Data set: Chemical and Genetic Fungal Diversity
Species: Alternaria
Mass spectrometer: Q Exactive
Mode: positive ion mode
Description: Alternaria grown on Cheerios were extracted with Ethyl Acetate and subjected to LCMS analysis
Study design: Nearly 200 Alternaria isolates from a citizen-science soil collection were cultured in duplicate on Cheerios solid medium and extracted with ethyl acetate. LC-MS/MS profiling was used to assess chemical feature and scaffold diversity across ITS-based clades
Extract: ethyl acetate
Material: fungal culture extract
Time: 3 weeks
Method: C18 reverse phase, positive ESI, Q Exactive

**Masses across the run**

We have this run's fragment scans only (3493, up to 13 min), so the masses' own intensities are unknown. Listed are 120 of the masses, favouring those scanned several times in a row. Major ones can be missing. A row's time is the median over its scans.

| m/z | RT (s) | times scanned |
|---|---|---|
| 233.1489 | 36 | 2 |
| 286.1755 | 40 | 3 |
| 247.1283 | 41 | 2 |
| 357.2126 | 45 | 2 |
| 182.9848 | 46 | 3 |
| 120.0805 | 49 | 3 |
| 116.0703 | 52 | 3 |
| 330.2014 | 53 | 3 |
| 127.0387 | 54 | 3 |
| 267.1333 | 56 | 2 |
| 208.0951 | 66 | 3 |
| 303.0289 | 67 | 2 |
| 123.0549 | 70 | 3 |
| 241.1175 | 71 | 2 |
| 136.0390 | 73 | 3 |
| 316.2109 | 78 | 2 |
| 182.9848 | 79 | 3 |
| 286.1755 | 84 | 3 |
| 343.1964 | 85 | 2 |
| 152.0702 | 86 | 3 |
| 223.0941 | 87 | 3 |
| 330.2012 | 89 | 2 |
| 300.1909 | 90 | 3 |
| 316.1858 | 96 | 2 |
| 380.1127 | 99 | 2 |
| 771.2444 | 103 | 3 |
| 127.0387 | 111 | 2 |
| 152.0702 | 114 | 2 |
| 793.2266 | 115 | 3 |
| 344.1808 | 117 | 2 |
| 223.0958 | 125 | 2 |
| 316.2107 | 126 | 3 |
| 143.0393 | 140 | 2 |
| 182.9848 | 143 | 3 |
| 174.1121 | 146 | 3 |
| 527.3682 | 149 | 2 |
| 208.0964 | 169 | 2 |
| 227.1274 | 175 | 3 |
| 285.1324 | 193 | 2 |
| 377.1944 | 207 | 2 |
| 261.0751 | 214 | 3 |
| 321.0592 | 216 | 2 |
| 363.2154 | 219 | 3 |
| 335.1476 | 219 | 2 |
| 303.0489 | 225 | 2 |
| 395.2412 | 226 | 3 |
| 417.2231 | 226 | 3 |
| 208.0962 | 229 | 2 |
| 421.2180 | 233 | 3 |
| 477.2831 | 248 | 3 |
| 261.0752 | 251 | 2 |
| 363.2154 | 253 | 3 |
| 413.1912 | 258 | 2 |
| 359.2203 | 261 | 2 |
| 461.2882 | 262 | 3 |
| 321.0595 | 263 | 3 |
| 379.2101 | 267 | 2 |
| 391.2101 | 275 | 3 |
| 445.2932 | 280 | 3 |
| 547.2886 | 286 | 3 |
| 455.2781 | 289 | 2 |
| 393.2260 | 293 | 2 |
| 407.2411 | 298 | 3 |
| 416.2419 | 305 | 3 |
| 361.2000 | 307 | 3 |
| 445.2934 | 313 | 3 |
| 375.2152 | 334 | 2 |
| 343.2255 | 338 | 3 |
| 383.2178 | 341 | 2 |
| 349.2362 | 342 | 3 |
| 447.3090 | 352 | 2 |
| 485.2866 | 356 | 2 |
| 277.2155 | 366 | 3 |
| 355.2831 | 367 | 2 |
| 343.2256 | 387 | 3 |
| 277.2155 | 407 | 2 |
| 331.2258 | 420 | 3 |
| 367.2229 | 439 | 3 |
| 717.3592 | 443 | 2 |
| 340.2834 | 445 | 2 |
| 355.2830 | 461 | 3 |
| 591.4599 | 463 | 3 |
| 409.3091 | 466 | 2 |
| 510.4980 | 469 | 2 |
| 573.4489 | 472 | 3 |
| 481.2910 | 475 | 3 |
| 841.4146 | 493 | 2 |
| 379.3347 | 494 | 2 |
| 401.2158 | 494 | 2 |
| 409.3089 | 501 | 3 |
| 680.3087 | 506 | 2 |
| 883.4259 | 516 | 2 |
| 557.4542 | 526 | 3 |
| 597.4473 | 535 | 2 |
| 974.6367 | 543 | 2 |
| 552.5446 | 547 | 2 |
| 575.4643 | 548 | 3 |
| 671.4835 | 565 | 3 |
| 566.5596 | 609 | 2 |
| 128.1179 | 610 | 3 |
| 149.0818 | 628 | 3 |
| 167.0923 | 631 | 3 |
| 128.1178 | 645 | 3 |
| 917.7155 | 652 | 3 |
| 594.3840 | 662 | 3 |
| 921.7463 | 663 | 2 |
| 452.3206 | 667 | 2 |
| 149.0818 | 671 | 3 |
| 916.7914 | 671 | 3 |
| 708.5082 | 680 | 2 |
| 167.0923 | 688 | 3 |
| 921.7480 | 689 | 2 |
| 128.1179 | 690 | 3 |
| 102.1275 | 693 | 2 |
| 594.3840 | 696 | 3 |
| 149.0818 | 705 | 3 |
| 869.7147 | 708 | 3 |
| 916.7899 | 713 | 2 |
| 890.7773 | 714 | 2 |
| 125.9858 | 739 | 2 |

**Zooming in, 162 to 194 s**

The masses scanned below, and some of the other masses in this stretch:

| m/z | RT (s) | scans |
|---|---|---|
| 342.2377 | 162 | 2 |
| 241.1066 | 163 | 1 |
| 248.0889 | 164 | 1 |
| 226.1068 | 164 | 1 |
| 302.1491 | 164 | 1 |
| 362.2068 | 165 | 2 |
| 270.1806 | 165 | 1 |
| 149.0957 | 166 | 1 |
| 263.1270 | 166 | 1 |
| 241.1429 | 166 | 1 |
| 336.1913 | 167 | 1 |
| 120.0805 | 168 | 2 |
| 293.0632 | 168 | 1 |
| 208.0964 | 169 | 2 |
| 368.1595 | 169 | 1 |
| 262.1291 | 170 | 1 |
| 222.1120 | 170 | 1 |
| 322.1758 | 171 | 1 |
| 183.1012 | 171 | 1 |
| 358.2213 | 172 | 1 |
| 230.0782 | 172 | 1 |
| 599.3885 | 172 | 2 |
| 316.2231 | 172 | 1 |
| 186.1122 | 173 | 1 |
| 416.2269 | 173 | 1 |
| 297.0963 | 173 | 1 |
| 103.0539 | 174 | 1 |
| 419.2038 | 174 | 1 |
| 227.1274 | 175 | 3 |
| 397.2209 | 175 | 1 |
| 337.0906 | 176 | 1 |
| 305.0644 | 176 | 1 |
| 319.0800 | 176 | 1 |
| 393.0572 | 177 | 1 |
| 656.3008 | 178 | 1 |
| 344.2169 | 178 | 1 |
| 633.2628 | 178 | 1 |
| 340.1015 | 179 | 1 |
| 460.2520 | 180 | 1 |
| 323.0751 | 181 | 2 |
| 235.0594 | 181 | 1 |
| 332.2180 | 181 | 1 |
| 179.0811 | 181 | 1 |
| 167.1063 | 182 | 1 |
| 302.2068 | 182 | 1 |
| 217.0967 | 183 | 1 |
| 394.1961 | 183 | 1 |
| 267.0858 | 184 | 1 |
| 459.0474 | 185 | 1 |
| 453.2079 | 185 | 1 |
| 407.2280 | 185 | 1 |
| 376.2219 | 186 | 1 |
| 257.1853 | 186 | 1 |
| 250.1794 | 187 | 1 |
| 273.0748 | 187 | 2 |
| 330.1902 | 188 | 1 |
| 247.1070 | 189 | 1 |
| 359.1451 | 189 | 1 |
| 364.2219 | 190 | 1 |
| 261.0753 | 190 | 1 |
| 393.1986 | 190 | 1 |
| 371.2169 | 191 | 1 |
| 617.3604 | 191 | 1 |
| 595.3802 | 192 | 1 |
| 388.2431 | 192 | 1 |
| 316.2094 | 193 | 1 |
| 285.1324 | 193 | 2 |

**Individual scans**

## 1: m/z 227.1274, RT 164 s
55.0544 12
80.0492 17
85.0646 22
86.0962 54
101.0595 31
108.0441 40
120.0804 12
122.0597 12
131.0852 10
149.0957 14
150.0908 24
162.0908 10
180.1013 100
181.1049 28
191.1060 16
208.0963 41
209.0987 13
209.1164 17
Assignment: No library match. No confident formula. Losses from the precursor: H2O to 209.1164, 2 H2O to 191.1060. Small ions: 150.0908 C9H12NO+, 101.0595 C5H9O2+, 86.0962 C5H12N+, 85.0646 C5H9O+, 80.0492 C5H6N+.

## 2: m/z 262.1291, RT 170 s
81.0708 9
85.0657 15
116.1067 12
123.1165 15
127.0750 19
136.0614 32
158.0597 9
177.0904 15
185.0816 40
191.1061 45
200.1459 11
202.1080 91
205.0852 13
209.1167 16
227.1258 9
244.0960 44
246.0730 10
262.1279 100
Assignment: Fragments: 202.1080 C10H12N5+, 185.0816 C10H9N4+, 136.0614 C5H6N5+, 127.0750 C7H11O2+. Ion C12H16N5O2+, likely [M+H]+ of C12H15N5O2; structure open.
Structure candidates for C12H15N5O2 [M+H]+, most likely first:
  CC(=O)OCC(C)=CCNc1ncnc2nc[nH]c12: 27%
  [(E)-5-(6-imino-7H-purin-1-yl)pent-3-enyl] acetate, CC(=O)OCCC=CCn1cnc2nc[nH]c2c1=N: 3%
  not listed: 70%

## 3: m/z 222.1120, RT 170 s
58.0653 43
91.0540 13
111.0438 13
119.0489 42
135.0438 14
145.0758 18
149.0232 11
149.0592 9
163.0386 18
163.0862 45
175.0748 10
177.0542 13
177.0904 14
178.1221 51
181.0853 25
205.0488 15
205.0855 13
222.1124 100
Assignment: Peaks explained: 178.1221 C11H16NO+, 58.0653 C3H8N+. Best ion formula, uncertain: C12H16NO3+.

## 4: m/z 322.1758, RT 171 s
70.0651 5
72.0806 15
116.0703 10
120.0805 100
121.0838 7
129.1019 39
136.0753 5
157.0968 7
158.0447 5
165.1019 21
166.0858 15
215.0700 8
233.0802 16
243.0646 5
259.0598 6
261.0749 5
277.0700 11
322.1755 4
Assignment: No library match. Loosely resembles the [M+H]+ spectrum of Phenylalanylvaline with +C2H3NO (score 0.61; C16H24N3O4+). Tentative formulas, best first: C16H24N3O4+, score 0.09. Small ions: 165.1019 C9H13N2O+, 129.1019 C6H13N2O+, 120.0805 C8H10N+, 116.0703 C5H10NO2+, 72.0806 C4H10N+.

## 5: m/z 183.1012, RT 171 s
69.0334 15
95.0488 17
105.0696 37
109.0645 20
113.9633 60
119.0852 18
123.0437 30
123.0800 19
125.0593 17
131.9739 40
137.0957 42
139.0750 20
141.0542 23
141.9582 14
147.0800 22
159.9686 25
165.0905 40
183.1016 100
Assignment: Assigned ions: 165.0905 C10H13O2+, 137.0957 C9H13O+, 105.0696 C8H9+. Ion C10H15O3+, likely [M+H]+ of C10H14O3; structure open.
Structure candidates for C10H14O3 [M+H]+, most likely first:
  Ramulosin, CC1CC2CCCC(O)=C2C(=O)O1: 10%
  not listed: 90%

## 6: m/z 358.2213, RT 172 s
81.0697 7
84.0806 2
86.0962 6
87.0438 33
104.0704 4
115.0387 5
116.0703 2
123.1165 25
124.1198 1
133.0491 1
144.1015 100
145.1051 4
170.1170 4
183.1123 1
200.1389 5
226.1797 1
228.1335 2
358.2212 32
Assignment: Assigned product ions: 144.1015 C7H14NO2+, 87.0438 C4H7O2+. Ion C18H32NO6+, likely [M+H]+ of C18H31NO6; structure open.

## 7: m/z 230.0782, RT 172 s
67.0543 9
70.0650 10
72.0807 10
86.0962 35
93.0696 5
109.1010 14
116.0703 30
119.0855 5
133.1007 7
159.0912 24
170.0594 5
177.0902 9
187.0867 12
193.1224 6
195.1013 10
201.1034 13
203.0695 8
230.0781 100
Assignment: Ion C11H13NNaO3+, likely [M+Na]+ of C11H13NO3; structure open. This ion alone may not settle the call.

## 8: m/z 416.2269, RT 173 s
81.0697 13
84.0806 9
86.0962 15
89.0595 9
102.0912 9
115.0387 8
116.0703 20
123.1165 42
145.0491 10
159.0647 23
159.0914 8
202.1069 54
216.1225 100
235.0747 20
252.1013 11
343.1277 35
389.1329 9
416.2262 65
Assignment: Ion C20H34NO8+, likely [M+H]+ of C20H33NO8; structure open. This scan alone may not settle the call.

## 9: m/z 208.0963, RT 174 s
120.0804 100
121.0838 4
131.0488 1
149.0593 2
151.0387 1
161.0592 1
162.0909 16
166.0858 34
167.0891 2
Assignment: Appears at about the same time as scan 7, and together they fit one molecule, C11H13NO3, as [M+Na]+ there and [M+H]+ here. Assigned product ions: 166.0858 C9H12NO2+, 162.0909 C10H12NO+, 120.0804 C8H10N+. [M+H]+ of N-acetylphenylalanine (C11H13NO3); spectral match. CC(=O)NC(Cc1ccccc1)C(=O)O

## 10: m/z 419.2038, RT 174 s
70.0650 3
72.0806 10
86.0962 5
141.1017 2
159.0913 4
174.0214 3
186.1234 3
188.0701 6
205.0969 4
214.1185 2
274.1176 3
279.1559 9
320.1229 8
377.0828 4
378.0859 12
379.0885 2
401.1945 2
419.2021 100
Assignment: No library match. No confident formula. Losses from the precursor: H2O to 401.1945. Small ions: 159.0913 C10H11N2+, 141.1017 C7H13N2O+, 86.0962 C5H12N+, 72.0806 C4H10N+, 70.0650 C4H8N+.

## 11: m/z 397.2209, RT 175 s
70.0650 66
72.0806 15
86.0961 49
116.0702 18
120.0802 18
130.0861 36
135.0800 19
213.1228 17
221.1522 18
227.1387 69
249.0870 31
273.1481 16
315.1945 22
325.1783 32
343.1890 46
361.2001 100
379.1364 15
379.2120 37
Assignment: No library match. No confident formula. Losses from the precursor: 2 H2O to 361.2001, 3 H2O to 343.1890. Small ions: 135.0800 C9H11O+, 130.0861 C6H12NO2+, 120.0802 C8H10N+, 86.0961 C5H12N+, 70.0650 C4H8N+.

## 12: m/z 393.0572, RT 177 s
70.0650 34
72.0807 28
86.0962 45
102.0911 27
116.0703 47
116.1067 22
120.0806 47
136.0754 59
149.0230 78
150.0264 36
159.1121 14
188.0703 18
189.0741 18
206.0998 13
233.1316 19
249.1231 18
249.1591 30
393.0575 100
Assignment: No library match. No confident formula. Small ions: 136.0754 C8H10NO+, 120.0806 C8H10N+, 116.0703 C5H10NO2+, 86.0962 C5H12N+, 70.0650 C4H8N+.

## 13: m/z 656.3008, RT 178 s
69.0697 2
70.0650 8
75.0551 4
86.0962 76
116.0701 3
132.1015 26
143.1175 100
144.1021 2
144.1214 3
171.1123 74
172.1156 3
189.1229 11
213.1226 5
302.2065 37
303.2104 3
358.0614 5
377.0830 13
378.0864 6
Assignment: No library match. Tentative formulas, best first: C31H50N3O8S2+, score 0.18. Small ions: 171.1123 C8H15N2O2+, 143.1175 C7H15N2O+, 132.1015 C6H14NO2+, 86.0962 C5H12N+, 70.0650 C4H8N+.

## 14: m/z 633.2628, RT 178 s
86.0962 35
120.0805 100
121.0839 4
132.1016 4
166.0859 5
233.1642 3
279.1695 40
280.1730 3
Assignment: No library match. No confident formula. Small ions: 120.0805 C8H10N+, 86.0962 C5H12N+.

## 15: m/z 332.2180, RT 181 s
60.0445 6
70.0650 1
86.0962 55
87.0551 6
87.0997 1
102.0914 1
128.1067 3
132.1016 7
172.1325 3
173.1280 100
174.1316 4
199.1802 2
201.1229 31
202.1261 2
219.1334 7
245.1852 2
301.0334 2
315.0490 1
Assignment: Assigned ions: 173.1280 C8H17N2O2+, 86.0962 C5H12N+. Ion C15H30N3O5+, likely [M+H]+ of C15H29N3O5; structure open.
Structure candidates for C15H29N3O5 [M+H]+, most likely first:
  Ser-Ile-Ile, CCC(C)C(NC(=O)C(NC(=O)C(N)CO)C(C)CC)C(=O)O: 16%
  Ser-Ile-Leu, CCC(C)C(NC(=O)C(N)CO)C(=O)NC(CC(C)C)C(=O)O: 10%
  Ser-Leu-Leu, CC(C)CC(NC(=O)C(CC(C)C)NC(=O)C(N)CO)C(=O)O: 4%
  Ser-Leu-Ile, CCC(C)C(NC(=O)C(CC(C)C)NC(=O)C(N)CO)C(=O)O: 4%
  not listed: 66%

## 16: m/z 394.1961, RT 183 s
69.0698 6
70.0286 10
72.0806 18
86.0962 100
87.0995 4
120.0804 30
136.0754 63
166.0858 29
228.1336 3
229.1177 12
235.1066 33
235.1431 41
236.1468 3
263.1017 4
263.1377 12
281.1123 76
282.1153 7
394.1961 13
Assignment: Best ion formula, uncertain: C19H28N3O6+. This spectrum alone may not be enough to confirm it.

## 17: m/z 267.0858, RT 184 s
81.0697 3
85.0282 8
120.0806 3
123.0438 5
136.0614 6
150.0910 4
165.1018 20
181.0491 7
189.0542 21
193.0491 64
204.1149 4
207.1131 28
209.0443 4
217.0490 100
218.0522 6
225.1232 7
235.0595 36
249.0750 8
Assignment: Fragment formulas: 235.0595 C12H11O5+, 217.0490 C12H9O4+, 193.0491 C10H9O4+, 189.0542 C11H9O3+. Ion C13H15O6+, likely [M+H]+ of C13H14O6; structure open.

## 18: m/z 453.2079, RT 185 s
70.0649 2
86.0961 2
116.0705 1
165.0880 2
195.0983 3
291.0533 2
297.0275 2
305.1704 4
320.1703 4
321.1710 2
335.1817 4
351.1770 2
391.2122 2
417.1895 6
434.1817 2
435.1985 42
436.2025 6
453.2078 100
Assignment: Peaks explained: 435.1985 C21H32NaO8+, 335.1817 C17H28NaO5+, 195.0983 C9H16NaO3+. Ion C21H34NaO9+, likely [M+Na]+ of C21H34O9; structure open.

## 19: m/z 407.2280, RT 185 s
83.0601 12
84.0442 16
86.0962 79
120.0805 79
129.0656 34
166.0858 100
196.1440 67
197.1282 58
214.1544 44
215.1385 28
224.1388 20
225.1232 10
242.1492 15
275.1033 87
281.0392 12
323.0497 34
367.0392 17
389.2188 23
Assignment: Fragments: 166.0858 C9H12NO2+, 120.0805 C8H10N+, 86.0962 C5H12N+. [M+H]+ of C20H30N4O5; a weak lead is Gln-Leu-Phe, CC(C)CC(NC(=O)C(N)CCC(N)=O)C(=O)NC(Cc1ccccc1)C(=O)O or something close to it. Class: Polypeptides.
Structure candidates for C20H30N4O5 [M+H]+, most likely first:
  Gln-Leu-Phe, CC(C)CC(NC(=O)C(N)CCC(N)=O)C(=O)NC(Cc1ccccc1)C(=O)O: 23%
  Gln-Ile-Phe, CCC(C)C(NC(=O)C(N)CCC(N)=O)C(=O)NC(Cc1ccccc1)C(=O)O: 11%
  not listed: 66%

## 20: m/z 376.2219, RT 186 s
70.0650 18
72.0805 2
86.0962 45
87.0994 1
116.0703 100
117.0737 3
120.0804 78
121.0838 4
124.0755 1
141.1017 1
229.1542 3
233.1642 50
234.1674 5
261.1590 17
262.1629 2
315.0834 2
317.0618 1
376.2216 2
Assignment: Assigned product ions: 233.1642 C14H21N2O+, 120.0804 C8H10N+, 116.0703 C5H10NO2+. [M+H]+ of C20H29N3O4; a weak lead is Leu-Phe-Pro, CC(C)CC(N)C(=O)NC(Cc1ccccc1)C(=O)N1CCCC1C(=O)O or something close to it.
Structure candidates for C20H29N3O4 [M+H]+, most likely first:
  Leu-Phe-Pro, CC(C)CC(N)C(=O)NC(Cc1ccccc1)C(=O)N1CCCC1C(=O)O: 25%
  Ile-Phe-Pro, CCC(C)C(N)C(=O)NC(Cc1ccccc1)C(=O)N1CCCC1C(=O)O: 9%
  Phe-Leu-Pro, CC(C)CC(NC(=O)C(N)Cc1ccccc1)C(=O)N1CCCC1C(=O)O: 4%
  Phe-Ile-Pro, CCC(C)C(NC(=O)C(N)Cc1ccccc1)C(=O)N1CCCC1C(=O)O: 4%
  not listed: 58%

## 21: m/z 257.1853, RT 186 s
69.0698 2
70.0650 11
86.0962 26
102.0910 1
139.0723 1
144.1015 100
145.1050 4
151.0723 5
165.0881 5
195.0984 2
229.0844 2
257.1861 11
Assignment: Assigned product ions: 144.1015 C7H14NO2+, 86.0962 C5H12N+, 70.0650 C4H8N+. Ion C13H25N2O3+, likely [M+H]+ of C13H24N2O3; structure open.
Structure candidates for C13H24N2O3 [M+H]+, most likely first:
  CCOC(=O)C1CCCN1C(=O)C(N)C(C)CC: 45%
  not listed: 55%

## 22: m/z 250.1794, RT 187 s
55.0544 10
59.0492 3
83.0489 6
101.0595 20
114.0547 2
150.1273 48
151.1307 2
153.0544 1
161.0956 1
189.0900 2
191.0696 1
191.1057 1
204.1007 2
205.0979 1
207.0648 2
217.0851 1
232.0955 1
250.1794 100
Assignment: Fragment formulas: 150.1273 C10H16N+, 101.0595 C5H9O2+, 83.0489 C5H7O+, 55.0544 C4H7+. Composition C15H24NO2+; not identified further.

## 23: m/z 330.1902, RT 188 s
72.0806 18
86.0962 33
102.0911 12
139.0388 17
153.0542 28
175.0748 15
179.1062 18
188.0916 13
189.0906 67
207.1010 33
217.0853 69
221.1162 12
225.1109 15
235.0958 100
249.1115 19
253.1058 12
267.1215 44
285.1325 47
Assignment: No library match. No confident formula. Losses from the precursor: C2H7N to 285.1325. Small ions: 153.0542 C8H9O3+, 139.0388 C7H7O3+, 102.0911 C5H12NO+, 86.0962 C5H12N+, 72.0806 C4H10N+.

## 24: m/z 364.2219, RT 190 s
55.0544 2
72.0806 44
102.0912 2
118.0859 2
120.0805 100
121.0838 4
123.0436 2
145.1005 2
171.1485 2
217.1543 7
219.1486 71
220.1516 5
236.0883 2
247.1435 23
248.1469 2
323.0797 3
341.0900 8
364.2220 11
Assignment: [M+H]+ of C19H29N3O4; a weak lead is Val-Phe-Val, CC(C)C(N)C(=O)NC(Cc1ccccc1)C(=O)NC(C(=O)O)C(C)C or something close to it.

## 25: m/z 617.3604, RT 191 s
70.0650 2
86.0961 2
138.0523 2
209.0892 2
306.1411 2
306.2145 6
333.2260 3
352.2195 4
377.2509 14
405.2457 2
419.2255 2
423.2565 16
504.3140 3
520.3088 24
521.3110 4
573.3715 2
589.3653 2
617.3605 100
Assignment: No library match. No confident formula. Small ions: 86.0961 C5H12N+, 70.0650 C4H8N+.

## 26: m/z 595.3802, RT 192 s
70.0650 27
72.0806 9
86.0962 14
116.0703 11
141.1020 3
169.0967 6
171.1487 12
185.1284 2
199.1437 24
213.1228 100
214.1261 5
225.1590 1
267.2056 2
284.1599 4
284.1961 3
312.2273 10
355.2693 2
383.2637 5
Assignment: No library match. Tentative formulas, best first: C29H51N6O7+, score 0.55. Top candidate: [M+H]+ of C29H50N6O7. Assuming C29H51N6O7+: assigned ions: 213.1228 C10H17N2O3+, 199.1437 C10H19N2O2+, 86.0962 C5H12N+, 70.0650 C4H8N+.

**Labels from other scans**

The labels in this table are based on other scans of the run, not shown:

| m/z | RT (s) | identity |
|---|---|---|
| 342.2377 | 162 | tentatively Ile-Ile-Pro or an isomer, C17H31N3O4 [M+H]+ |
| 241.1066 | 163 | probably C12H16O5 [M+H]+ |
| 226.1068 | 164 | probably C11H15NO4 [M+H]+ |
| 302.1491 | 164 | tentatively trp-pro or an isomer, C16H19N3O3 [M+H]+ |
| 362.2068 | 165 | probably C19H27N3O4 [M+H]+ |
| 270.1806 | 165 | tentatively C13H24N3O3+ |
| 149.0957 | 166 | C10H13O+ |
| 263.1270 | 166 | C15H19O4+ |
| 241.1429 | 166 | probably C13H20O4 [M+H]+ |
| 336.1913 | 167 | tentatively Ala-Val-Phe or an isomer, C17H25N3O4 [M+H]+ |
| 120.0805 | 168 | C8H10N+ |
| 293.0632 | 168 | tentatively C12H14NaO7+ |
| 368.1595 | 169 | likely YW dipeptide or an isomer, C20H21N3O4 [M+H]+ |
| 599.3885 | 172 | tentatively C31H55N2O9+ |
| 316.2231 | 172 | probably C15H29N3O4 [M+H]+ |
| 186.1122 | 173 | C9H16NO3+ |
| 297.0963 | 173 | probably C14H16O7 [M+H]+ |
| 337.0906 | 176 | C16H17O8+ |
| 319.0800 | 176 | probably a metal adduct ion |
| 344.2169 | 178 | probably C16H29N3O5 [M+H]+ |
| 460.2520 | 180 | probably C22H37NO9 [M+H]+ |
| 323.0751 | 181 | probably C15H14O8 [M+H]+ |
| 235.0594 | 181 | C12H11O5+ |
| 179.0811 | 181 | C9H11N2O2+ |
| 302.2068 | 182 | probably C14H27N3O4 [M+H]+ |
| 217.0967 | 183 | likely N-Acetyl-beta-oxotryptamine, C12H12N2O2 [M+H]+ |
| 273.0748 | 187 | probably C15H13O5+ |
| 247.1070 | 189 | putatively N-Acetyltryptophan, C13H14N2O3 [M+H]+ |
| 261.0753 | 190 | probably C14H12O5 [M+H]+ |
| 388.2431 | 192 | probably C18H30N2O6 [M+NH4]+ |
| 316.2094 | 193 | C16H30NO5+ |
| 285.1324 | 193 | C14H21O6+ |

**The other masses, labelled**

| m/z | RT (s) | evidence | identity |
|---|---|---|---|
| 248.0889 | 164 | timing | probably [M+Na]+ of the molecule that gives 226.1068 (C11H15NO4) |
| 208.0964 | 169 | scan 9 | putatively N-acetylphenylalanine, C11H13NO3 [M+H]+ |
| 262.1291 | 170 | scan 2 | probably C12H15N5O2 [M+H]+ |
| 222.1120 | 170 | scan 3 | tentatively C12H16NO3+ |
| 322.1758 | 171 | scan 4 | unknown |
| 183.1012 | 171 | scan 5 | probably C10H14O3 [M+H]+ |
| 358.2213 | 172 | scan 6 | probably C18H31NO6 [M+H]+ |
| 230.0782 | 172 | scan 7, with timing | probably [M+Na]+ of the molecule that gives 208.0964 (putatively N-acetylphenylalanine) |
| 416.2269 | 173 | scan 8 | probably C20H33NO8 [M+H]+ |
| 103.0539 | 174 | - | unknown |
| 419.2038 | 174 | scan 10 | unknown |
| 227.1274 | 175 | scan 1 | unknown |
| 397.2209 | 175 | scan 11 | unknown |
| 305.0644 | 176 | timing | probably [M+H-H2O]+ of the molecule that gives 323.0751 (C15H14O8) |
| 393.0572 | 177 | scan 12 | unknown |
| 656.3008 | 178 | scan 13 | unknown |
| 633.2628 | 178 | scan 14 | unknown |
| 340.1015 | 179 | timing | probably [M+NH4]+ of the molecule that gives 323.0751 (C15H14O8) |
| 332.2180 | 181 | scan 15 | probably C15H29N3O5 [M+H]+ |
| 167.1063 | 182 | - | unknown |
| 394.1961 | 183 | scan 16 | tentatively C19H28N3O6+ |
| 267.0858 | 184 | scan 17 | probably C13H14O6 [M+H]+ |
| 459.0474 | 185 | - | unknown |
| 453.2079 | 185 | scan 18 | probably C21H34O9 [M+Na]+ |
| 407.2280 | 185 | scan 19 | tentatively Gln-Leu-Phe or an isomer, C20H30N4O5 [M+H]+ |
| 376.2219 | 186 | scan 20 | tentatively Leu-Phe-Pro or an isomer, C20H29N3O4 [M+H]+ |
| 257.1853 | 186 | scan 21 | probably C13H24N2O3 [M+H]+ |
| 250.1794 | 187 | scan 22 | C15H24NO2+ |
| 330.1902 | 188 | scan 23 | unknown |
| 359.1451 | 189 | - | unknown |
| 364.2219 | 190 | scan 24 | tentatively Val-Phe-Val or an isomer, C19H29N3O4 [M+H]+ |
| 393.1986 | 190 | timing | probably [M+Na]+ of the molecule that gives 388.2431 (C18H30N2O6) |
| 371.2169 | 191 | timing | probably [M+H]+ of the molecule that gives 388.2431 (C18H30N2O6) |
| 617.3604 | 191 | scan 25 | unknown |
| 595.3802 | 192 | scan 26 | unknown |

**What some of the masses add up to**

- At 164 s, 2 masses probably come from one molecule, C11H15NO4: 226.1068 [M+H]+ and 248.0889 [M+Na]+.
- At 169 s, 2 masses probably come from one molecule, putatively N-acetylphenylalanine (C11H13NO3): 208.0964 [M+H]+ and 230.0782 [M+Na]+.
- At 181 s, 3 masses probably come from one molecule, C15H14O8: 323.0751 [M+H]+, 340.1015 [M+NH4]+ and 305.0644 [M+H-H2O]+.
- At 192 s, 3 masses probably come from one molecule, C18H30N2O6: 388.2431 [M+NH4]+, 371.2169 [M+H]+ and 393.1986 [M+Na]+.